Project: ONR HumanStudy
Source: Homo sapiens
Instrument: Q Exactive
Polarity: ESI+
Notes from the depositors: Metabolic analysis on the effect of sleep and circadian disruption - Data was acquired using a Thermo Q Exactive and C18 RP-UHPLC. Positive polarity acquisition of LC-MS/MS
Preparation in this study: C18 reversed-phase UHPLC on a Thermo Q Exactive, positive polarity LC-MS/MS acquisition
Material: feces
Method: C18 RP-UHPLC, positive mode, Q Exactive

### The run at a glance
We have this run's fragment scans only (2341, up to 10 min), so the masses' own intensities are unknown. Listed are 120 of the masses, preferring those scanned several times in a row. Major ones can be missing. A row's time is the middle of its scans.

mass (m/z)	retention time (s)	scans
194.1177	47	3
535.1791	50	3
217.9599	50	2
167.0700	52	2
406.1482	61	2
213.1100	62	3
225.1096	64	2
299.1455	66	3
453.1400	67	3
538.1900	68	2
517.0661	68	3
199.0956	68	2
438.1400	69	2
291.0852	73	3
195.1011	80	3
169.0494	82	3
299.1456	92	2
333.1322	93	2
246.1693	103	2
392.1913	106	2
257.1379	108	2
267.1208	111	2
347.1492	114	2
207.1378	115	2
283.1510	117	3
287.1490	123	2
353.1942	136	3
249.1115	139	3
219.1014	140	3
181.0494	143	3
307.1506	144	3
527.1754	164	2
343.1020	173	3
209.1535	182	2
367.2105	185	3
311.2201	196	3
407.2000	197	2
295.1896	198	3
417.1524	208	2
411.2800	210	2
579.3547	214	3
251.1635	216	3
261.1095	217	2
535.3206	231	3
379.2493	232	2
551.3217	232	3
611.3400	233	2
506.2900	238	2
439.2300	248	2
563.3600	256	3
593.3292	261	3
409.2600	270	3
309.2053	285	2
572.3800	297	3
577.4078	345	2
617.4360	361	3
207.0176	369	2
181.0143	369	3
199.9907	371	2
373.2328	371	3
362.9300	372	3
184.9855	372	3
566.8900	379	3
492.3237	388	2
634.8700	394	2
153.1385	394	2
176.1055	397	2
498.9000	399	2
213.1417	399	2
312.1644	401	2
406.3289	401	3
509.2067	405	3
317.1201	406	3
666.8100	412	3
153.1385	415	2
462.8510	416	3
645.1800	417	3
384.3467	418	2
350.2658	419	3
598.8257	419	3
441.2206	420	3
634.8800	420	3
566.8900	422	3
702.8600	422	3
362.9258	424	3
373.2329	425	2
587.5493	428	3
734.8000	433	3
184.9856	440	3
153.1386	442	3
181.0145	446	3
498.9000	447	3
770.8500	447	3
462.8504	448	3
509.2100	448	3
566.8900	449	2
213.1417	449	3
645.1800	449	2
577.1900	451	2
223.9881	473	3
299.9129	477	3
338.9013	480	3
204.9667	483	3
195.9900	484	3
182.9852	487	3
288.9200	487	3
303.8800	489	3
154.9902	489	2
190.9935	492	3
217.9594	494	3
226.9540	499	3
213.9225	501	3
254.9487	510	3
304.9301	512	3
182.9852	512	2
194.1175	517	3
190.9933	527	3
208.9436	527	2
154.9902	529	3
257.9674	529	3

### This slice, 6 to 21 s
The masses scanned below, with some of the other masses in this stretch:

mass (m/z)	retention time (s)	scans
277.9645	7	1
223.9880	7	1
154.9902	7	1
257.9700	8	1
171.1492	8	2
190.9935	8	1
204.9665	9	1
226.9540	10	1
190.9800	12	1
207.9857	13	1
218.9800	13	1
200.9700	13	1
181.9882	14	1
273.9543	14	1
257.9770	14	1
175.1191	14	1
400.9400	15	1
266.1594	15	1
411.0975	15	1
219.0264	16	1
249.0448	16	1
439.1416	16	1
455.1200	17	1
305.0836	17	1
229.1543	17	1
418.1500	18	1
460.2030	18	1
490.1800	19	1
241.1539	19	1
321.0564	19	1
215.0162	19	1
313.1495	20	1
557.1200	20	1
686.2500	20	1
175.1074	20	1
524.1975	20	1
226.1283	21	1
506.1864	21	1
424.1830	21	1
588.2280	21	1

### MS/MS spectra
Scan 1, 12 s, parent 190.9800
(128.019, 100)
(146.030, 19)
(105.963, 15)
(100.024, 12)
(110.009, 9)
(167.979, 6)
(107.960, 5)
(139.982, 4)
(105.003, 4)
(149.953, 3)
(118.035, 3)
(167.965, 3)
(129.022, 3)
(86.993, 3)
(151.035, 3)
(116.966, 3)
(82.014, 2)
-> Reads as inorganic or metal-containing ion. This scan alone may not settle the call.

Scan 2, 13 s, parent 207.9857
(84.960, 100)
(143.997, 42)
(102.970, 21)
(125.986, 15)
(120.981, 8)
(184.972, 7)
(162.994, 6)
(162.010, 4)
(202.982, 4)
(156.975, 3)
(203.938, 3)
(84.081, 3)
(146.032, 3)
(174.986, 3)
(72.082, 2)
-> Reads as inorganic or metal-containing ion.

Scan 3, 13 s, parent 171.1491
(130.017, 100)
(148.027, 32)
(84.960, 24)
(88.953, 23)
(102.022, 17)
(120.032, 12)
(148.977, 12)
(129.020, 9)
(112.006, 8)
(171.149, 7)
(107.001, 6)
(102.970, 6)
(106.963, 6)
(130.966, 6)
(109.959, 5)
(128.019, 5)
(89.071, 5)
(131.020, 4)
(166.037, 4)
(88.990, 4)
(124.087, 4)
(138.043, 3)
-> The ion is C9H19N2O+. This scan alone may not settle the call. Much of the strong signal is not assigned to this ion.

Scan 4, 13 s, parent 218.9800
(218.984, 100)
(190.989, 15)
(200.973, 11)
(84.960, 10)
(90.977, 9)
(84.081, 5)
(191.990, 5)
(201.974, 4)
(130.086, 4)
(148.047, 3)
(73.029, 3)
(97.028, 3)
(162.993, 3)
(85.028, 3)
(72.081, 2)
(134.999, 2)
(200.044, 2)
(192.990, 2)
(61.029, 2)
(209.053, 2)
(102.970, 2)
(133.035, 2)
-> Probably not a sample metabolite as such: iron adduct ion, FeC9H9NS+. This scan alone may not settle the call.

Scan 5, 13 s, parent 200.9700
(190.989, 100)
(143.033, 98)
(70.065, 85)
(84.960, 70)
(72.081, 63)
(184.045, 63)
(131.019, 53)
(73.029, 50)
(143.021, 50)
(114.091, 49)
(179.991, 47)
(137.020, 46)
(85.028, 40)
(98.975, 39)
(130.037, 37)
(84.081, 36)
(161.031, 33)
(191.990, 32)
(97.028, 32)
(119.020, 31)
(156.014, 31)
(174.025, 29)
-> No confident formula. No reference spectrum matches.

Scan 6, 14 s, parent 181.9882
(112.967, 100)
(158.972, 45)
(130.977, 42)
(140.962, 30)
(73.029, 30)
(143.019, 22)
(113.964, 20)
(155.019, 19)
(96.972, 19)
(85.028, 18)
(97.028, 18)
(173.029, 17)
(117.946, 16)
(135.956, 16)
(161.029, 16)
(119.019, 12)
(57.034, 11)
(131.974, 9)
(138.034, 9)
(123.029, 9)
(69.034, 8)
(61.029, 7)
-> Reads as inorganic or metal-containing ion. This scan alone may not settle the call.

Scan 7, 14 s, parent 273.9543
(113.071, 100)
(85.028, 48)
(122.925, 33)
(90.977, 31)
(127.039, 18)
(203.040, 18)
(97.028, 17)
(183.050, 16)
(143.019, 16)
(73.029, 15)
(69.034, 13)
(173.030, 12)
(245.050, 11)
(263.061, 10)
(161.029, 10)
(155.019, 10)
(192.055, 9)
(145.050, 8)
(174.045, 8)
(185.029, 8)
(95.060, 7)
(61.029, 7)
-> Reads as inorganic or metal-containing ion. This scan alone may not settle the call.

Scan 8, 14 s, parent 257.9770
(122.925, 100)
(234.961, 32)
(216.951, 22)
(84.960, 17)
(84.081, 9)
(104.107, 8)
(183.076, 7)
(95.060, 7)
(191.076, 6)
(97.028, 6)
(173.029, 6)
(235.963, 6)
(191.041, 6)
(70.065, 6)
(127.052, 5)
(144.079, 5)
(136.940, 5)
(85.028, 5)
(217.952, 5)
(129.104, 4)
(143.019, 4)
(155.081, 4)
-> Reads as inorganic or metal-containing ion. This scan alone may not settle the call.

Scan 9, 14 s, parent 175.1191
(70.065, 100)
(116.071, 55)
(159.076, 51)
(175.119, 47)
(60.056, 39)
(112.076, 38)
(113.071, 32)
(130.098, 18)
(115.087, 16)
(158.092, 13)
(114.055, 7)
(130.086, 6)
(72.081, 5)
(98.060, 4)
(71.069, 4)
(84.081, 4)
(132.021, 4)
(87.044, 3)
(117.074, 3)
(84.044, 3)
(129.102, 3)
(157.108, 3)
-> Best structure, with high confidence: Arginine, NC(N)=NCCCC(N)C(=O)O (C6H14N4O2, [M+H]+). Likely class: Carboxylic acids and derivatives.
Peak assignments: 70.065 = C4H8N+ loss of C2H7N3O2 | 72.081 = C4H10N+ loss of C2H5N3O2 | 98.060 = C5H8NO+ loss of CH7N3O | 113.071 = C5H9N2O+ loss of CH6N2O | 114.055 = C5H8NO2+ loss of CH7N3 | 115.087 = C5H11N2O+ loss of CH4N2O | 116.071 = C5H10NO2+ from *CCCC(N)C(=O)O | 130.098 = C5H12N3O+ loss of CH3NO | 158.092 = C6H12N3O2+ loss of NH3 | 175.119 = C6H15N4O2+ (precursor)
Candidates for C6H14N4O2 [M+H]+, with the chance of each: Arginine, NC(N)=NCCCC(N)C(=O)O (0.92) | other (0.08)

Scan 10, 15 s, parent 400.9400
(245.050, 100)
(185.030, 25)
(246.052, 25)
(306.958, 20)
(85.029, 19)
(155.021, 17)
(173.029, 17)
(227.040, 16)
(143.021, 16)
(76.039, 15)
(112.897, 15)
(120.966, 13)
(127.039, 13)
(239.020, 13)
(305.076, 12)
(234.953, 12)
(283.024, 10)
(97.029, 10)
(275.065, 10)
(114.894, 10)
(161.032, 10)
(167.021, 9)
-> Low-mass fragments fit 97.029 C5H5O2+, 85.029 C4H5O2+, 76.039 C2H6NO2+. No confident formula. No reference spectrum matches.

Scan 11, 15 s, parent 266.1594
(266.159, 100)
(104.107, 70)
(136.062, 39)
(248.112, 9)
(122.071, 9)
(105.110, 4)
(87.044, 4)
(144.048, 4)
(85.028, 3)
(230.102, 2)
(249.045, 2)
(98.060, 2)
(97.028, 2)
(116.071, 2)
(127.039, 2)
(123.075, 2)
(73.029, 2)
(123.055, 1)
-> Ion formula probably C11H24NO6+. The call may need more than this one scan.
Peak assignments: 85.028 = C4H5O2+ | 87.044 = C4H7O2+ loss of C7H17NO4 | 104.107 = C5H14NO+ loss of C6H10O5 | 136.062 = C4H10NO4+ loss of C7H14O2 | 266.159 = C11H24NO6+ (precursor)
Candidates for C11H24NO6 [M]+, with the chance of each: C[N+](C)(C)CCOC1OC(CO)C(O)C(O)C1O (0.26) | C[N+](C)(C)CCOCC1OC(O)C(O)C(O)C1O (0.03) | other (0.71)

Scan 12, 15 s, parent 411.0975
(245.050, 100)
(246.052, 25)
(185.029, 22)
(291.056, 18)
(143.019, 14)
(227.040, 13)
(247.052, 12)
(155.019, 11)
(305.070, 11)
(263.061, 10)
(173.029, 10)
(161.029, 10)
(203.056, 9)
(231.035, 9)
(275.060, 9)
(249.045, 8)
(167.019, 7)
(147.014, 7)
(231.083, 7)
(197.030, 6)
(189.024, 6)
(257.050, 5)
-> Formula candidates: C16H19N4O7S+ 0.20. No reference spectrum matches.

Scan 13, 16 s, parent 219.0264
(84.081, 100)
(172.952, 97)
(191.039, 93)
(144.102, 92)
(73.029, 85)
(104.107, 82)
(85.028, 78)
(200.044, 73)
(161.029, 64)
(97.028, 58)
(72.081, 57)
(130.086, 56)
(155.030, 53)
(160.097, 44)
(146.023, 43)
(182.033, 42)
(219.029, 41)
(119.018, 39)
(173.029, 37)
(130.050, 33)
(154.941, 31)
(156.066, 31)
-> Low-mass fragments fit 130.050 C5H8NO3+, 85.028 C4H5O2+, 73.029 C3H5O2+. No confident formula. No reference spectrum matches.

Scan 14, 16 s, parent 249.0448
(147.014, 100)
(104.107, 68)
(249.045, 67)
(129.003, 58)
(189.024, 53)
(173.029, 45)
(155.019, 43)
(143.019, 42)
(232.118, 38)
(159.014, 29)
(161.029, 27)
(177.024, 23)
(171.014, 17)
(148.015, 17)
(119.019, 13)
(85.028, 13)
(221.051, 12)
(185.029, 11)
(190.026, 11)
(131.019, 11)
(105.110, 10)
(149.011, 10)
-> Neutral losses: CO to 221.051, C2H4O2 to 189.024, CH2O2 + H2O to 185.029. Low-mass fragments fit 85.028 C4H5O2+. No confident formula. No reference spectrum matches.

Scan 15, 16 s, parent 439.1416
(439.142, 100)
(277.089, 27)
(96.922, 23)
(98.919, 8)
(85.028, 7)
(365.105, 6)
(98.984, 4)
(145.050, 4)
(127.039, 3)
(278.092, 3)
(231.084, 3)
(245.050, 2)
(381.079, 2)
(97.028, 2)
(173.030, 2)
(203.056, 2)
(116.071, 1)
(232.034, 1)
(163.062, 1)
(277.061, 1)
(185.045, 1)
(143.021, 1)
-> Ion formula probably C15H28NaO13+.
Peak assignments: 85.028 = C4H5O2+ | 97.028 = C5H5O2+ | 127.039 = C6H7O3+ | 145.050 = C6H9O4+ | 203.056 = C8H11O6+ | 231.084 = C8H16NaO6+ | 245.050 = C6H13O10+ loss of C9H15NaO3 | 277.089 = C9H18NaO8+ loss of C6H10O5 | 439.142 = C15H28NaO13+ (precursor)

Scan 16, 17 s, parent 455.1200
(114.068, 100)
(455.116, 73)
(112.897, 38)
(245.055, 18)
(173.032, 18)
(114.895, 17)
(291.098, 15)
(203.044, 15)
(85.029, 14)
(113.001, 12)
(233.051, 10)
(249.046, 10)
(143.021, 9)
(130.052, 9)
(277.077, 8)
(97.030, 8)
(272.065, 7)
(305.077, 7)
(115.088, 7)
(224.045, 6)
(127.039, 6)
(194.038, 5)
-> Low-mass fragments fit 97.030 C5H5O2+, 85.029 C4H5O2+. No confident formula. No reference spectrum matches.

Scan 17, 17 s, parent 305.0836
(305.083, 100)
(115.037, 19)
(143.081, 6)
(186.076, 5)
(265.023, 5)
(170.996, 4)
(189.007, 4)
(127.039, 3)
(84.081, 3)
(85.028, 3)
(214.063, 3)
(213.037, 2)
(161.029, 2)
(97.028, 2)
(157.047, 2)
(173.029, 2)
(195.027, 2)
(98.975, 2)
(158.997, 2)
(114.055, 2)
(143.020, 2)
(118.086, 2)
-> Low-mass fragments fit 118.086 C5H12NO2+, 114.055 C5H8NO2+, 85.028 C4H5O2+, 84.081 C5H10N+. Possible markers: 84.081 (lysine or pipecolate immonium). Formula candidates: C10H18N4O3PS+ 0.11. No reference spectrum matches.

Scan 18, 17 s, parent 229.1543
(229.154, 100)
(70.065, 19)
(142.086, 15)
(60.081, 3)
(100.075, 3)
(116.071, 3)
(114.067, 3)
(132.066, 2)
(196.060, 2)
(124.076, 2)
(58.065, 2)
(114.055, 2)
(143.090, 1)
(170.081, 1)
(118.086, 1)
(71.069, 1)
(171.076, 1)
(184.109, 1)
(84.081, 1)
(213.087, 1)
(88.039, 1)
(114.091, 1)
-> Tentatively Tmap, CC(C(=O)N1CCCC1C(=O)[O-])[N+](C)(C)C (C11H21N2O3, [M]+).
Peak assignments: 58.065 = C3H8N+ loss of C8H13NO3 | 60.081 = C3H10N+ loss of C8H11NO3 | 70.065 = C4H8N+ loss of C7H13NO3 | 100.075 = C5H10NO+ loss of C6H11NO2 | 114.055 = C5H8NO2+ loss of C6H13NO | 116.071 = C5H10NO2+ loss of C6H11NO | 118.086 = C5H12NO2+ loss of C6H9NO | 124.076 = C7H10NO+ loss of C4H11NO2 | 132.066 = C5H10NO3+ loss of C6H11N | 142.086 = C7H12NO2+ loss of C4H9NO | 170.081 = C8H12NO3+ loss of C3H9N | 171.076 = C7H11N2O3+ loss of C4H10 | 229.154 = C11H21N2O3+ (precursor)
Candidates for C11H20N2O3 [M]+, with the chance of each: Tmap, CC(C(=O)N1CCCC1C(=O)[O-])[N+](C)(C)C (0.69) | other (0.31)

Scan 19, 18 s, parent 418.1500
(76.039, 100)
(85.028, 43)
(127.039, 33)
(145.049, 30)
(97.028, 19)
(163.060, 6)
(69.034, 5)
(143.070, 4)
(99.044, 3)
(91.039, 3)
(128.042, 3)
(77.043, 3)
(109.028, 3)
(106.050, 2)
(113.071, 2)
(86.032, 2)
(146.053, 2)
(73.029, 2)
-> Low-mass fragments fit 85.028 C4H5O2+, 76.039 C2H6NO2+. Formula candidates: C21H24NO8+ 0.43. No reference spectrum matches.

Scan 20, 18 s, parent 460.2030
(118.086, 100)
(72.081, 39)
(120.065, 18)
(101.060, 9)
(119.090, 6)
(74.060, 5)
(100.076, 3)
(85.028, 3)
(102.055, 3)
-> Low-mass fragments fit 120.065 C4H10NO3+, 118.086 C5H12NO2+, 72.081 C4H10N+. Formula candidates: C17H34NO13+ 0.35. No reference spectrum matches.

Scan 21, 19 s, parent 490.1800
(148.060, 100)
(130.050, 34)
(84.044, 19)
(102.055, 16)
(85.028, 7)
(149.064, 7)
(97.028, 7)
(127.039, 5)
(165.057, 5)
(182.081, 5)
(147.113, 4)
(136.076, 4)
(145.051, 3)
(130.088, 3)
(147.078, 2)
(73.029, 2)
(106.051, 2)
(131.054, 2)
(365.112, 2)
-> Probably not a sample metabolite as such: magnesium adduct ion, MgC17H30N4O11+.

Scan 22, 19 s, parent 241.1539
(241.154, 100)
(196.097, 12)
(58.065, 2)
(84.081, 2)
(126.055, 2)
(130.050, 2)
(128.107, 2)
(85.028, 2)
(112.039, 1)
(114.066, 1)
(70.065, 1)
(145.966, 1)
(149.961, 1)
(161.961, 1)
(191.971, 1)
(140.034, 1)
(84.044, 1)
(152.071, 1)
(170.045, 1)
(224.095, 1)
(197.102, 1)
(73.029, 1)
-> Ion formula probably C12H21N2O3+. This scan alone may not settle the call.
Peak assignments: 58.065 = C3H8N+ loss of C9H13NO3 | 70.065 = C4H8N+ loss of C8H13NO3 | 73.029 = C3H5O2+ loss of C9H16N2O | 84.044 = C4H6NO+ loss of C8H15NO2 | 84.081 = C5H10N+ loss of C7H11NO3 | 85.028 = C4H5O2+ loss of C8H16N2O | 112.039 = C5H6NO2+ loss of C7H15NO | 126.055 = C6H8NO2+ loss of C6H13NO | 128.107 = C7H14NO+ loss of C5H7NO2 | 130.050 = C5H8NO3+ loss of C7H13N | 140.034 = C6H6NO3+ loss of C6H15N | 152.071 = C8H10NO2+ loss of C4H11NO | 196.097 = C10H14NO3+ loss of C2H7N | 241.154 = C12H21N2O3+ (precursor)

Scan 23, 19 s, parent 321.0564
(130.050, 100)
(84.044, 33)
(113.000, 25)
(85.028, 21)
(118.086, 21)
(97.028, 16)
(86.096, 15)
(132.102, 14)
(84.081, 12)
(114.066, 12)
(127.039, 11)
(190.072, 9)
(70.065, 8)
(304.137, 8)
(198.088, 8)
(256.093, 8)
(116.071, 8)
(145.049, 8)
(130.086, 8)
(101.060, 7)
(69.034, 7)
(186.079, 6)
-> Low-mass fragments fit 130.050 C5H8NO3+, 118.086 C5H12NO2+, 116.071 C5H10NO2+, 86.096 C5H12N+, 85.028 C4H5O2+, 84.081 C5H10N+, 84.044 C4H6NO+, 70.065 C4H8N+. Possible markers: 84.044 (glutamate or glutamine fragment). No confident formula. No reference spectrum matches.

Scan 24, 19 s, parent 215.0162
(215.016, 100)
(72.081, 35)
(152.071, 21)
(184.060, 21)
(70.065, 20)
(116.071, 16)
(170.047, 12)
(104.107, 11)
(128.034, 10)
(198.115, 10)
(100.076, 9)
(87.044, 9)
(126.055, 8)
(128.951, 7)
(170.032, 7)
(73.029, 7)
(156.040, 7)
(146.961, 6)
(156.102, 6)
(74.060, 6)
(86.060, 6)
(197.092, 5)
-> Low-mass fragments fit 87.044 C4H7O2+, 73.029 C3H5O2+. No confident formula. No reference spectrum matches.

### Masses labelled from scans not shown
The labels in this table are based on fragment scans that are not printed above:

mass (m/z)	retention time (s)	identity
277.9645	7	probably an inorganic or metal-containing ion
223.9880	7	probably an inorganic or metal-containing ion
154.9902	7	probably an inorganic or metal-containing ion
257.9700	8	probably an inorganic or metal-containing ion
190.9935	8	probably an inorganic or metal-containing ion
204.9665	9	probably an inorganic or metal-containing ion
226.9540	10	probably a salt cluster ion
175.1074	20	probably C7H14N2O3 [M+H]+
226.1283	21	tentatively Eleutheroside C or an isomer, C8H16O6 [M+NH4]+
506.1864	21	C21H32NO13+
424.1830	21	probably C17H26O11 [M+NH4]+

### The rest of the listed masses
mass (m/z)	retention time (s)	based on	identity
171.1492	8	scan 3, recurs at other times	probably C9H19N2O+ (the spectrum may be mixed) (perhaps background, or a peak's tail)
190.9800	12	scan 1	probably an inorganic or metal-containing ion
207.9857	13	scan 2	probably an inorganic or metal-containing ion
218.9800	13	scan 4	probably an iron adduct ion
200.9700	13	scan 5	no label
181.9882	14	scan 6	probably an inorganic or metal-containing ion
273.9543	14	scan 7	probably an inorganic or metal-containing ion
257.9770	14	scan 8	probably an inorganic or metal-containing ion
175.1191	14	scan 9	Arginine, C6H14N4O2 [M+H]+
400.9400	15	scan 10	no label
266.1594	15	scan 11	tentatively C11H24NO6+
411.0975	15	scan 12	no label
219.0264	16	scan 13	no label
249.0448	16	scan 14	no label
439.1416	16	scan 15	tentatively C15H28NaO13+
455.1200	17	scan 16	no label
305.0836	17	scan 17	no label
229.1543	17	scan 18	tentatively Tmap, C11H21N2O3 [M]+
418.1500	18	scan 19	no label
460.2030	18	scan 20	no label
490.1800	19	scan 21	probably a magnesium adduct ion
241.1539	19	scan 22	tentatively C12H21N2O3+
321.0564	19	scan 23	no label
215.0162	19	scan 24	no label
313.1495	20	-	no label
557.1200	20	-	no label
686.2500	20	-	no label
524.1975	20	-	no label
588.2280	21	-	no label